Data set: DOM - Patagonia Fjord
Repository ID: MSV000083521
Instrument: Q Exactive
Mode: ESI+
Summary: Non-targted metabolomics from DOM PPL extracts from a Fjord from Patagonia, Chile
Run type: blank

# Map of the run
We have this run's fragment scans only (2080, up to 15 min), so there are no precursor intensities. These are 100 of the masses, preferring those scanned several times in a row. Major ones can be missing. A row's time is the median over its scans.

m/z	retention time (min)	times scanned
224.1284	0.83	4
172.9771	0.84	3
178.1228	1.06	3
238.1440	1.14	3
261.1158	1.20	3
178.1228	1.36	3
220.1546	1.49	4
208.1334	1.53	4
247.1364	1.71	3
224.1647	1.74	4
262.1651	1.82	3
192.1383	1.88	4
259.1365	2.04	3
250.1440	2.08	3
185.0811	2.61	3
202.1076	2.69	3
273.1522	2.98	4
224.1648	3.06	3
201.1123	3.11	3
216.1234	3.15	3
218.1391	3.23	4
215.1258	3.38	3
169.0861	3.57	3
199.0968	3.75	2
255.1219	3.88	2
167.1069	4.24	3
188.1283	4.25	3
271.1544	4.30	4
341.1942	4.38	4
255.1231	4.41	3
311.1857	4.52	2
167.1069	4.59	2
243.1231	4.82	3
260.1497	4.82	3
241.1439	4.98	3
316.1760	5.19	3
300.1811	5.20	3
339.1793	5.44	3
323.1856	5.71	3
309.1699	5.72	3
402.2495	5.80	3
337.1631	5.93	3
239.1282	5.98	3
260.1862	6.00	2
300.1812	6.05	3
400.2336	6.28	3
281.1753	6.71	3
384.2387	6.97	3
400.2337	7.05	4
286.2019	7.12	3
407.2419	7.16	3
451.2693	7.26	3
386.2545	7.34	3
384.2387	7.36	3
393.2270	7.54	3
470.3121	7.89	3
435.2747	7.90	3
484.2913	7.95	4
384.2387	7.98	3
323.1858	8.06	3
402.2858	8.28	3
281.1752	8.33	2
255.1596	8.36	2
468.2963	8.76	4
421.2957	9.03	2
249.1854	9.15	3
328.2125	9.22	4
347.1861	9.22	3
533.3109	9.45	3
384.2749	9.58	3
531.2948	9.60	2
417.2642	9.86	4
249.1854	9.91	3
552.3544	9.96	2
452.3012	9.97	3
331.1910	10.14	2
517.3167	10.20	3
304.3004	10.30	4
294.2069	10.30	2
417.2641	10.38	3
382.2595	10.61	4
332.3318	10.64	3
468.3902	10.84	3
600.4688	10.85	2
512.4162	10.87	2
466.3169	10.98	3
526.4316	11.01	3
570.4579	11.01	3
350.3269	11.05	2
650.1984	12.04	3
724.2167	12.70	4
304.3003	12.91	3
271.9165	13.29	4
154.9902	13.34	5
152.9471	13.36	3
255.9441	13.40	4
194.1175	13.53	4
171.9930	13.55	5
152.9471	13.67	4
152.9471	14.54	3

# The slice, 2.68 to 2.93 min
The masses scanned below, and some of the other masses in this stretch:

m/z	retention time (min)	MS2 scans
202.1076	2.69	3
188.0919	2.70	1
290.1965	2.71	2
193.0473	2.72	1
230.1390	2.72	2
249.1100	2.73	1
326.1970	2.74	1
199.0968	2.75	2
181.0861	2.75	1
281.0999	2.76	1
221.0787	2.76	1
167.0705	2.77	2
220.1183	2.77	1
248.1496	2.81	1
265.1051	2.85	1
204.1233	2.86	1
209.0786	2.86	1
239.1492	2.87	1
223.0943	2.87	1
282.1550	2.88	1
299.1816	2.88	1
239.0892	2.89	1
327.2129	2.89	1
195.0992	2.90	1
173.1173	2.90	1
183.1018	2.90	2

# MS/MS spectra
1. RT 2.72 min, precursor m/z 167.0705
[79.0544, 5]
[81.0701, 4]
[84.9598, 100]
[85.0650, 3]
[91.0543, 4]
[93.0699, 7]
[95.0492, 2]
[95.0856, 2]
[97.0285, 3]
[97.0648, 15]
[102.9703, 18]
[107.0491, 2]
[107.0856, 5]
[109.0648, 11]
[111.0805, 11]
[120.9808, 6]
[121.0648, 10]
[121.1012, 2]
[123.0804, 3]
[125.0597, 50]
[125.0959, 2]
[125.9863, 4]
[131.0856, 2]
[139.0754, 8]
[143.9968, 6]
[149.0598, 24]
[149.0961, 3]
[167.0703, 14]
Ion C9H11O3+, likely [M+H]+ of C9H10O3; structure open.
Chance of each structure for C9H10O3 [M+H]+: 0.06 3-phenyllactic acid, O=C(O)C(O)Cc1ccccc1; 0.04 3-[5-(hydroxymethyl)furan-2-yl]-2-methylprop-2-enal, CC(C=O)=Cc1ccc(CO)o1; 0.90 something else
Peak assignments: 79.0544 C6H7+ loss of C3H4O3; 81.0701 C6H9+ loss of C3H2O3; 93.0699 C7H9+ loss of C2H2O3; 97.0648 C6H9O+ loss of C3H2O2; 109.0648 C7H9O+ loss of C2H2O2; 111.0805 C7H11O+ loss of C2O2; 121.0648 C8H9O+ loss of CH2O2; 125.0597 C7H9O2+ loss of C2H2O; 139.0754 C8H11O2+ loss of CO; 149.0598 C9H9O2+ loss of H2O; 167.0703 precursor

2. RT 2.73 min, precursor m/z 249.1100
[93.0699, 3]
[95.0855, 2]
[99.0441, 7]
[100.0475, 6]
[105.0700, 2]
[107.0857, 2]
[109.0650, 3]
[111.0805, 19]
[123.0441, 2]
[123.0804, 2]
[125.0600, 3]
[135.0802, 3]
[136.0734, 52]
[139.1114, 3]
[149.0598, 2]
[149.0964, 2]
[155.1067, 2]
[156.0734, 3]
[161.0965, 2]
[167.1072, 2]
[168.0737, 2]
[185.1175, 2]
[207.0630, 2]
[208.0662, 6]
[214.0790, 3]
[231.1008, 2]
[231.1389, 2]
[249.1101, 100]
Ion C12H18NaO4+, likely [M+Na]+ of C12H18O4; structure open. This ion alone may not settle the call.
Peak assignments: 93.0699 C7H9+; 99.0441 C5H7O2+; 109.0650 C7H9O+; 111.0805 C7H11O+; 125.0600 C7H9O2+; 139.1114 C9H15O+; 249.1101 precursor

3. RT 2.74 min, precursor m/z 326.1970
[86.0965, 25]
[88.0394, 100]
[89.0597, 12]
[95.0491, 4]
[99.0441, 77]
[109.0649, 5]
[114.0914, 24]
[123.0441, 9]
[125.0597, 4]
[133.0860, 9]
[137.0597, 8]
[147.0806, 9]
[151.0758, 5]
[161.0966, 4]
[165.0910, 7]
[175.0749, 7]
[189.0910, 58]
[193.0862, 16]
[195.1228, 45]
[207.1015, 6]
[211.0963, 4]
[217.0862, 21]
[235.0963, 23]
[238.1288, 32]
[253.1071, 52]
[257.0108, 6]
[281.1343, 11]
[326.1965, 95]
Ion formula probably C17H28NO5+.
Peak assignments: 86.0965 C5H12N+; 88.0394 C3H6NO2+; 99.0441 C5H7O2+; 109.0649 C7H9O+; 114.0914 C6H12NO+; 123.0441 C7H7O2+; 125.0597 C7H9O2+; 137.0597 C8H9O2+; 147.0806 C10H11O+; 151.0758 C9H11O2+; 175.0749 C11H11O2+; 193.0862 C11H13O3+; 195.1228 C8H19O5+; 207.1015 C12H15O3+; 253.1071 C13H17O5+ loss of C4H11N; 326.1965 precursor

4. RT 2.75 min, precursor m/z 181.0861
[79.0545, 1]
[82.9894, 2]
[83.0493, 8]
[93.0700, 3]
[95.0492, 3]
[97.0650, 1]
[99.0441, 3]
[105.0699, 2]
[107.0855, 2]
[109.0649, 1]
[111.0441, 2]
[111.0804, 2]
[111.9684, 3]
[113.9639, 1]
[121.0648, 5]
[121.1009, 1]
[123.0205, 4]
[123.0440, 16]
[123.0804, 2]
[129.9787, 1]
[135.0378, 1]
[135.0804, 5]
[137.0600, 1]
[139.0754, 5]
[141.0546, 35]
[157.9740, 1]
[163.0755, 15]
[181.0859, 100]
Composition C10H13O3+; not identified further.
Peak assignments: 83.0493 C5H7O+ loss of C5H6O2; 93.0700 C7H9+ loss of C3H4O3; 95.0492 C6H7O+ loss of C4H6O2; 99.0441 C5H7O2+ loss of C5H6O; 105.0699 C8H9+ loss of C2H4O3; 107.0855 C8H11+ loss of C2H2O3; 111.0441 C6H7O2+ loss of C4H6O; 111.0804 C7H11O+ loss of C3H2O2; 121.0648 C8H9O+ loss of C2H4O2; 123.0440 C7H7O2+ loss of C3H6O; 139.0754 C8H11O2+ loss of C2H2O; 141.0546 C7H9O3+ loss of C3H4; 163.0755 C10H11O2+ loss of H2O; 181.0859 precursor

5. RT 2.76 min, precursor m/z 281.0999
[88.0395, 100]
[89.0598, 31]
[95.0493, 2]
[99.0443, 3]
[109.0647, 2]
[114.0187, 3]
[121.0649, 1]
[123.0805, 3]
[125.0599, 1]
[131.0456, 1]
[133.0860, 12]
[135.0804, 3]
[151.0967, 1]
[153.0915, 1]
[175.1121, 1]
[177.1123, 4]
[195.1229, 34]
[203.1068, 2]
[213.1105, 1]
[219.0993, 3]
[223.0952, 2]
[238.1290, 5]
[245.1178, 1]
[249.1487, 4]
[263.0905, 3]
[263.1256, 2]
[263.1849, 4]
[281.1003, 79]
Small ions: 89.0598 C4H9O2+, 88.0395 C3H6NO2+. No formula scored well. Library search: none.

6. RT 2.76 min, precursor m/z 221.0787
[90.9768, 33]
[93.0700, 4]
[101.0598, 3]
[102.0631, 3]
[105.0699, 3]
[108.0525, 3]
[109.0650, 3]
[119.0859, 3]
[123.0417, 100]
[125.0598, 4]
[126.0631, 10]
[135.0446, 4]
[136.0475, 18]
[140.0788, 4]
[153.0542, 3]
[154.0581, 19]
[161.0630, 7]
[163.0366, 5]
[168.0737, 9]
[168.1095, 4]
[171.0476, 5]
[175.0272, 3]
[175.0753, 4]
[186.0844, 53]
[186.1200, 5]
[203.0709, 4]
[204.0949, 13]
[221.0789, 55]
Composition C10H14NaO4+; not identified further. This ion alone may not settle the call.

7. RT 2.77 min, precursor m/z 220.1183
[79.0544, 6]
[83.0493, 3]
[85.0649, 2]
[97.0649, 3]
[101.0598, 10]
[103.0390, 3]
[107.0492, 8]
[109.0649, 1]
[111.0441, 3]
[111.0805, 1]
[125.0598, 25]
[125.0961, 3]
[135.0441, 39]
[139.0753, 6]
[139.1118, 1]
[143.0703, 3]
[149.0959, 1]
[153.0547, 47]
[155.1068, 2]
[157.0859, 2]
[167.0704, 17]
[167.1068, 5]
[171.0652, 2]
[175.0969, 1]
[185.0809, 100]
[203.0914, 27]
Ion C9H18NO5+, likely [M+NH4]+ of C9H14O5; structure open.
Peak assignments: 79.0544 C6H7+; 101.0598 C5H9O2+; 107.0492 C7H7O+; 125.0598 C7H9O2+; 135.0441 C8H7O2+; 139.0753 C8H11O2+; 153.0547 C8H9O3+; 167.0704 C9H11O3+ loss of 2 H2O + NH3; 185.0809 C9H13O4+ loss of H2O + NH3; 203.0914 C9H15O5+ loss of NH3

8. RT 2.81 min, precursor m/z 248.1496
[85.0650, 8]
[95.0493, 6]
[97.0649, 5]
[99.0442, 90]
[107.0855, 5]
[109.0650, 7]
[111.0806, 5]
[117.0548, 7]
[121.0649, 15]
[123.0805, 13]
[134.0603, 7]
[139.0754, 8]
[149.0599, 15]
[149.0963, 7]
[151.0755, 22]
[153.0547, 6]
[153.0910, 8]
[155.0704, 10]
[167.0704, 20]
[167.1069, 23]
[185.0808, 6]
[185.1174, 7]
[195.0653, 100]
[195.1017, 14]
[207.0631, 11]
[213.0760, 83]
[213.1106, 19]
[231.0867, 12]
Ion C11H22NO5+, likely [M+NH4]+ of C11H18O5; structure open.

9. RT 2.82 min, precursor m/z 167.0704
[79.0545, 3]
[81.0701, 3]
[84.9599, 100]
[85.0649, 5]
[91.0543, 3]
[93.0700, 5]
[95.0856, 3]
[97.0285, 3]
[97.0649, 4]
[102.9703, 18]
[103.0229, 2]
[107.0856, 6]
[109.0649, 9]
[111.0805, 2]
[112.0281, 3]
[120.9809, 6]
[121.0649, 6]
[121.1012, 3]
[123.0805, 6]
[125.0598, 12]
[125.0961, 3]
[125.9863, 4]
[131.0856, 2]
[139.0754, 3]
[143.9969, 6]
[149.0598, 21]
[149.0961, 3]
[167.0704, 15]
Ion C9H11O3+, likely [M+H]+ of C9H10O3; structure open. Some main peaks are unassigned, so the spectrum may be mixed.

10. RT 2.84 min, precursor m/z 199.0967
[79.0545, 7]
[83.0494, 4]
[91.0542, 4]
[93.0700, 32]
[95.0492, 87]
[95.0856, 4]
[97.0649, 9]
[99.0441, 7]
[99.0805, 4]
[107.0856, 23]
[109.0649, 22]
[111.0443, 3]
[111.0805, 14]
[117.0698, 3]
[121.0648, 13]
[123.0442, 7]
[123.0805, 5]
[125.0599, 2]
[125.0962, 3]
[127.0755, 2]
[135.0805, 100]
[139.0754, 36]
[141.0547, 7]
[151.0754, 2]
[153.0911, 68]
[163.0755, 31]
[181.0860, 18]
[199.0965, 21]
Ion C10H15O4+, likely [M+H]+ of C10H14O4; structure open.
Peak assignments: 79.0545 C6H7+; 91.0542 C7H7+; 93.0700 C7H9+; 95.0492 C6H7O+; 95.0856 C7H11+; 97.0649 C6H9O+; 99.0441 C5H7O2+; 107.0856 C8H11+ loss of C2H4O4; 109.0649 C7H9O+ loss of C3H6O3; 111.0805 C7H11O+ loss of C3H4O3; 121.0648 C8H9O+ loss of C2H6O3; 123.0442 C7H7O2+ loss of C3H8O2; 139.0754 C8H11O2+ loss of C2H4O2; 141.0547 C7H9O3+ loss of C3H6O; 153.0911 C9H13O2+ loss of CH2O2; 163.0755 C10H11O2+ loss of 2 H2O; 181.0860 C10H13O3+ loss of H2O; 199.0965 precursor

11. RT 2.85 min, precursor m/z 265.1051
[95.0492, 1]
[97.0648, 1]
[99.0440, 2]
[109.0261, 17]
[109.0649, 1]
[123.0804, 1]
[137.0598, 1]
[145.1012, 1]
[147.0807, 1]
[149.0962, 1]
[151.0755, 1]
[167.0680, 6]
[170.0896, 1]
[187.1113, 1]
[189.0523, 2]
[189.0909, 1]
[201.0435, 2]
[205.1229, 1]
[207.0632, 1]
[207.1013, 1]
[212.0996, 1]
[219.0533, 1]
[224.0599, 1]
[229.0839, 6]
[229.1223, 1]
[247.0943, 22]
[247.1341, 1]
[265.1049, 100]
Ion C12H18NaO5+, likely [M+Na]+ of C12H18O5; structure open.
Peak assignments: 99.0440 C5H7O2+; 109.0261 C4H6NaO2+; 109.0649 C7H9O+; 167.0680 C7H12NaO3+ loss of C5H6O2; 189.0523 C9H10NaO3+ loss of C3H8O2; 189.0909 C12H13O2+; 247.0943 C12H16NaO4+ loss of H2O; 265.1049 precursor

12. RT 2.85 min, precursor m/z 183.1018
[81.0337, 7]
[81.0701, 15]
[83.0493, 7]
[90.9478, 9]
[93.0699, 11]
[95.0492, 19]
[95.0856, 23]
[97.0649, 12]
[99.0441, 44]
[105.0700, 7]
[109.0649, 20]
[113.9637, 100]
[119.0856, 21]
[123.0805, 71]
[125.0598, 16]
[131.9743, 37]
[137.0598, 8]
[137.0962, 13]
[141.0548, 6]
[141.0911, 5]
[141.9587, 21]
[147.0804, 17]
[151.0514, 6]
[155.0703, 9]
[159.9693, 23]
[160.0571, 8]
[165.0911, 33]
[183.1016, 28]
Composition C10H15O3+; not identified further. A better scan would help confirm this.
Peak assignments: 81.0337 C5H5O+; 81.0701 C6H9+; 83.0493 C5H7O+; 93.0699 C7H9+ loss of C3H6O3; 95.0492 C6H7O+ loss of C4H8O2; 95.0856 C7H11+ loss of C3H4O3; 97.0649 C6H9O+ loss of C4H6O2; 99.0441 C5H7O2+ loss of C5H8O; 105.0700 C8H9+ loss of C2H6O3; 109.0649 C7H9O+ loss of C3H6O2; 119.0856 C9H11+ loss of CH2O2 + H2O; 125.0598 C7H9O2+ loss of C3H6O; 137.0598 C8H9O2+ loss of C2H6O; 137.0962 C9H13O+ loss of CH2O2; 141.0548 C7H9O3+ loss of C3H6; 141.0911 C8H13O2+ loss of C2H2O; 147.0804 C10H11O+ loss of 2 H2O; 155.0703 C8H11O3+ loss of C2H4; 183.1016 precursor

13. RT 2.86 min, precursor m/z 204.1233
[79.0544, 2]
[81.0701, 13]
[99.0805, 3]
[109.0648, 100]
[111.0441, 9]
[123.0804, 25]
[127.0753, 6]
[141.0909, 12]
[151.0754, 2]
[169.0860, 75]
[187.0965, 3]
Composition C9H18NO4+; not identified further. Likely class: Lactones.
Peak assignments: 81.0701 C6H9+; 109.0648 C7H9O+; 111.0441 C6H7O2+; 141.0909 C8H13O2+ loss of CH5NO2; 169.0860 C9H13O3+ loss of H2O + NH3

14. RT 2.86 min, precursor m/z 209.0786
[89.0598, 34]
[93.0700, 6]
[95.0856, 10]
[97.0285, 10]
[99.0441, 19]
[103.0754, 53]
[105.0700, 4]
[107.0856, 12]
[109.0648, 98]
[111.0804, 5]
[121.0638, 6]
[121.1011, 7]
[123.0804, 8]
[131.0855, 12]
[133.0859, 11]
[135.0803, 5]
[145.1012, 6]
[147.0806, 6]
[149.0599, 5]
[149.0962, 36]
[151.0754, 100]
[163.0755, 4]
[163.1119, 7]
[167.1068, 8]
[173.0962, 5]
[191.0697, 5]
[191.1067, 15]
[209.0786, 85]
Ion C9H14NaO4+, likely [M+Na]+ of C9H14O4; structure open. This ion alone may not settle the call.
Peak assignments: 89.0598 C4H9O2+; 93.0700 C7H9+; 95.0856 C7H11+; 97.0285 C5H5O2+; 99.0441 C5H7O2+; 103.0754 C5H11O2+; 105.0700 C8H9+; 107.0856 C8H11+; 109.0648 C7H9O+; 111.0804 C7H11O+ loss of C2H3NaO3; 149.0599 C9H9O2+; 151.0754 C9H11O2+; 209.0786 precursor

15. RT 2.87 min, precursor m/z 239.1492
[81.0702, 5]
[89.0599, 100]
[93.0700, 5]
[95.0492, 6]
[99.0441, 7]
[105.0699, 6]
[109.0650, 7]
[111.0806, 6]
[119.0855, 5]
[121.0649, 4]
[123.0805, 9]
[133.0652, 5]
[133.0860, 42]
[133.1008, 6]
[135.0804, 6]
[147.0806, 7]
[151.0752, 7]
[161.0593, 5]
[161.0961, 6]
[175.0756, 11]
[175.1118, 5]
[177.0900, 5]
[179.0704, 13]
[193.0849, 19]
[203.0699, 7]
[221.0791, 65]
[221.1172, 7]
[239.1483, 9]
[M+H]+ of C10H22O6; best candidate, uncertain: pentaethylene glycol, OCCOCCOCCOCCOCCO.
Chance of each structure for C10H22O6 [M+H]+: 0.51 pentaethylene glycol, OCCOCCOCCOCCOCCO; 0.49 something else
Peak assignments: 81.0702 C6H9+; 89.0599 C4H9O2+; 93.0700 C7H9+; 95.0492 C6H7O+; 99.0441 C5H7O2+; 105.0699 C8H9+; 109.0650 C7H9O+; 111.0806 C7H11O+; 119.0855 C9H11+; 121.0649 C8H9O+; 151.0752 C9H11O2+; 239.1483 precursor

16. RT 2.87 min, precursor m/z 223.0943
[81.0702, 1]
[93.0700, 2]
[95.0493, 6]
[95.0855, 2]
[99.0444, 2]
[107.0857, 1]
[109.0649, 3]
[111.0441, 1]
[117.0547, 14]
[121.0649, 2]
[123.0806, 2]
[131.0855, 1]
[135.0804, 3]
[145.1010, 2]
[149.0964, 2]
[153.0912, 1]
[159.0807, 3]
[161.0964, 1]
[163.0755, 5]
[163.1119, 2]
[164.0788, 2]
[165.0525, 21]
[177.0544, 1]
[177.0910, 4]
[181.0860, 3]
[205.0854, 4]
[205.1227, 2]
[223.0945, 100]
Ion C10H16NaO4+, likely [M+Na]+ of C10H16O4; structure open.
Peak assignments: 81.0702 C6H9+; 93.0700 C7H9+; 95.0493 C6H7O+; 95.0855 C7H11+; 99.0444 C5H7O2+; 107.0857 C8H11+; 109.0649 C7H9O+; 111.0441 C6H7O2+; 117.0547 C5H9O3+; 121.0649 C8H9O+; 131.0855 C10H11+; 153.0912 C9H13O2+ loss of CH3NaO2; 163.0755 C10H11O2+; 165.0525 C7H10NaO3+ loss of C3H6O; 181.0860 C10H13O3+; 223.0945 precursor

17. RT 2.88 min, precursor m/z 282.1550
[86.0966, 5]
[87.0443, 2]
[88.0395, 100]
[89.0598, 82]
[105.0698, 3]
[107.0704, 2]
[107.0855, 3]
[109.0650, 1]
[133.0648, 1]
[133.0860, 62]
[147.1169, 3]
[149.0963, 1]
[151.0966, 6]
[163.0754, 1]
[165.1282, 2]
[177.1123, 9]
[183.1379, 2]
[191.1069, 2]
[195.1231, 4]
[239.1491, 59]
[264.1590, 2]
[M+H]+ of C11H23NO7; best candidate, uncertain: NC(=O)OCCOCCOCCOCCOCCO. Likely class: Carboxylic acids and derivatives.
Chance of each structure for C11H23NO7 [M+H]+: 0.68 NC(=O)OCCOCCOCCOCCOCCO; 0.32 something else
Peak assignments: 86.0966 C5H12N+; 88.0395 C3H6NO2+; 89.0598 C4H9O2+; 151.0966 C6H15O4+; 177.1123 C8H17O4+; 239.1491 C10H23O6+ loss of HNCO

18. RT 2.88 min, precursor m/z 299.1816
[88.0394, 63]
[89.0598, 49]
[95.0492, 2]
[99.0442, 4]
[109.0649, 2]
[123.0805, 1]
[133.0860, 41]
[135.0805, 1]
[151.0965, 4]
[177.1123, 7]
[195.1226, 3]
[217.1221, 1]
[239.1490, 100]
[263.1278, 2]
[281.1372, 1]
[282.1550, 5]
Comes out with scan 17, and together they fit one molecule, C11H23NO7, as [M+H]+ there and [M+NH4]+ here. [M+NH4]+ of C11H23NO7, probably NC(=O)OCCOCCOCCOCCOCCO.
Chance of each structure for C11H23NO7 [M+NH4]+: 0.74 NC(=O)OCCOCCOCCOCCOCCO; 0.26 something else
Peak assignments: 88.0394 C3H6NO2+; 89.0598 C4H9O2+; 151.0965 C6H15O4+; 177.1123 C8H17O4+; 239.1490 C10H23O6+ loss of CH4N2O; 282.1550 C11H24NO7+ loss of NH3

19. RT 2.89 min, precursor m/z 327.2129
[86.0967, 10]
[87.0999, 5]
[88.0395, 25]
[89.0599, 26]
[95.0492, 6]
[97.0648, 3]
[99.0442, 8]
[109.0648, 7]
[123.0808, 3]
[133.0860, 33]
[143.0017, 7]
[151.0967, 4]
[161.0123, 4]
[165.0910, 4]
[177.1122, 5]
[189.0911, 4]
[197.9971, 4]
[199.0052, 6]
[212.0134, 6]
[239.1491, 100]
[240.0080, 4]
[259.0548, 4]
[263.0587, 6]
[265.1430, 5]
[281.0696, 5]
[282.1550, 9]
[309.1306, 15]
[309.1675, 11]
Ion C13H31N2O7+, likely [M+NH4]+ of C13H27NO7; structure open.
Peak assignments: 86.0967 C5H12N+; 88.0395 C3H6NO2+; 89.0599 C4H9O2+; 95.0492 C6H7O+; 99.0442 C5H7O2+; 109.0648 C7H9O+; 151.0967 C6H15O4+; 177.1122 C8H17O4+; 239.1491 C10H23O6+ loss of C3H8N2O; 282.1550 C11H24NO7+ loss of C2H7N

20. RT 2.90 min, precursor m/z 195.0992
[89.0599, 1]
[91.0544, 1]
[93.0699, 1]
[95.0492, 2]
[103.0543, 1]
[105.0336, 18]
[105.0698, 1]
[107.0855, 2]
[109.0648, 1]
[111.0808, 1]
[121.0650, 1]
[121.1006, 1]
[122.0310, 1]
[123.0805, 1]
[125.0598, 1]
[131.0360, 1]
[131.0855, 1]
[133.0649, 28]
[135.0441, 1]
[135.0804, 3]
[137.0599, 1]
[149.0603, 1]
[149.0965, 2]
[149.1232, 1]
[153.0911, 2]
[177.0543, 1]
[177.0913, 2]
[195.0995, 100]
Composition C9H16NaO3+; not identified further. This ion alone may not settle the call.

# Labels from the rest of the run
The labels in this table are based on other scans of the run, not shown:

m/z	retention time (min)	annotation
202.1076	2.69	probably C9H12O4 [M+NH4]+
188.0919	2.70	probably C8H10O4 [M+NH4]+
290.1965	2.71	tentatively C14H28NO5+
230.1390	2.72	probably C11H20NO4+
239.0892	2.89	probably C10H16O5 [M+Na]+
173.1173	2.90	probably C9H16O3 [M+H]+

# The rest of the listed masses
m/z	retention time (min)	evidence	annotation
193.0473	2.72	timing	probably [M+Na]+ of the molecule that gives 188.0919 (C8H10O4)
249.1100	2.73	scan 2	probably C12H18O4 [M+Na]+
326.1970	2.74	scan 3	tentatively C17H28NO5+
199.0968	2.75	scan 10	probably C10H14O4 [M+H]+
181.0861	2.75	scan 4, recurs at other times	C10H13O3+ (perhaps background, or a peak's tail)
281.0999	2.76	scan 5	not assigned
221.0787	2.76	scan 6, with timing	probably [M+Na]+ of the molecule that gives 199.0968 (C10H14O4)
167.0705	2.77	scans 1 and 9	probably C9H10O3 [M+H]+
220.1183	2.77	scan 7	probably C9H14O5 [M+NH4]+
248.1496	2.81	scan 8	probably C11H18O5 [M+NH4]+
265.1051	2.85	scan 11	probably C12H18O5 [M+Na]+
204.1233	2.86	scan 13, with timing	probably [M+NH4]+ of the molecule that gives 209.0786 (C9H14O4)
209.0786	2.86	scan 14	probably C9H14O4 [M+Na]+
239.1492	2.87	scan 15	tentatively pentaethylene glycol, C10H22O6 [M+H]+, usually a lab contaminant
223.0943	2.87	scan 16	probably C10H16O4 [M+Na]+
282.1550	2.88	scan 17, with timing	probably [M+H]+ of the molecule that gives 299.1816 (likely NC(=O)OCCOCCOCCOCCOCCO), usually a lab contaminant
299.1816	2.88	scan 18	likely NC(=O)OCCOCCOCCOCCOCCO, C11H23NO7 [M+NH4]+, usually a lab contaminant
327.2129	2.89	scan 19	probably C13H27NO7 [M+NH4]+
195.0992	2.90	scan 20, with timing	probably [M+Na]+ of the molecule that gives 173.1173 (C9H16O3)
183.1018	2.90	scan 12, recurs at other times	probably C10H15O3+ (perhaps background, or a peak's tail)

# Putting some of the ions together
- At 2.70 min, 2 masses probably come from one molecule, C8H10O4: 188.0919 [M+NH4]+ and 193.0473 [M+Na]+.
- At 2.75 min, 2 masses probably come from one molecule, C10H14O4: 199.0968 [M+H]+ and 221.0787 [M+Na]+.
- At 2.86 min, 2 masses probably come from one molecule, C9H14O4: 209.0786 [M+Na]+ and 204.1233 [M+NH4]+.
- At 2.88 min, 2 masses probably come from one molecule, likely NC(=O)OCCOCCOCCOCCOCCO (C11H23NO7), usually a lab contaminant: 299.1816 [M+NH4]+ and 282.1550 [M+H]+.
- At 2.90 min, 2 masses probably come from one molecule, C9H16O3: 173.1173 [M+H]+ and 195.0992 [M+Na]+.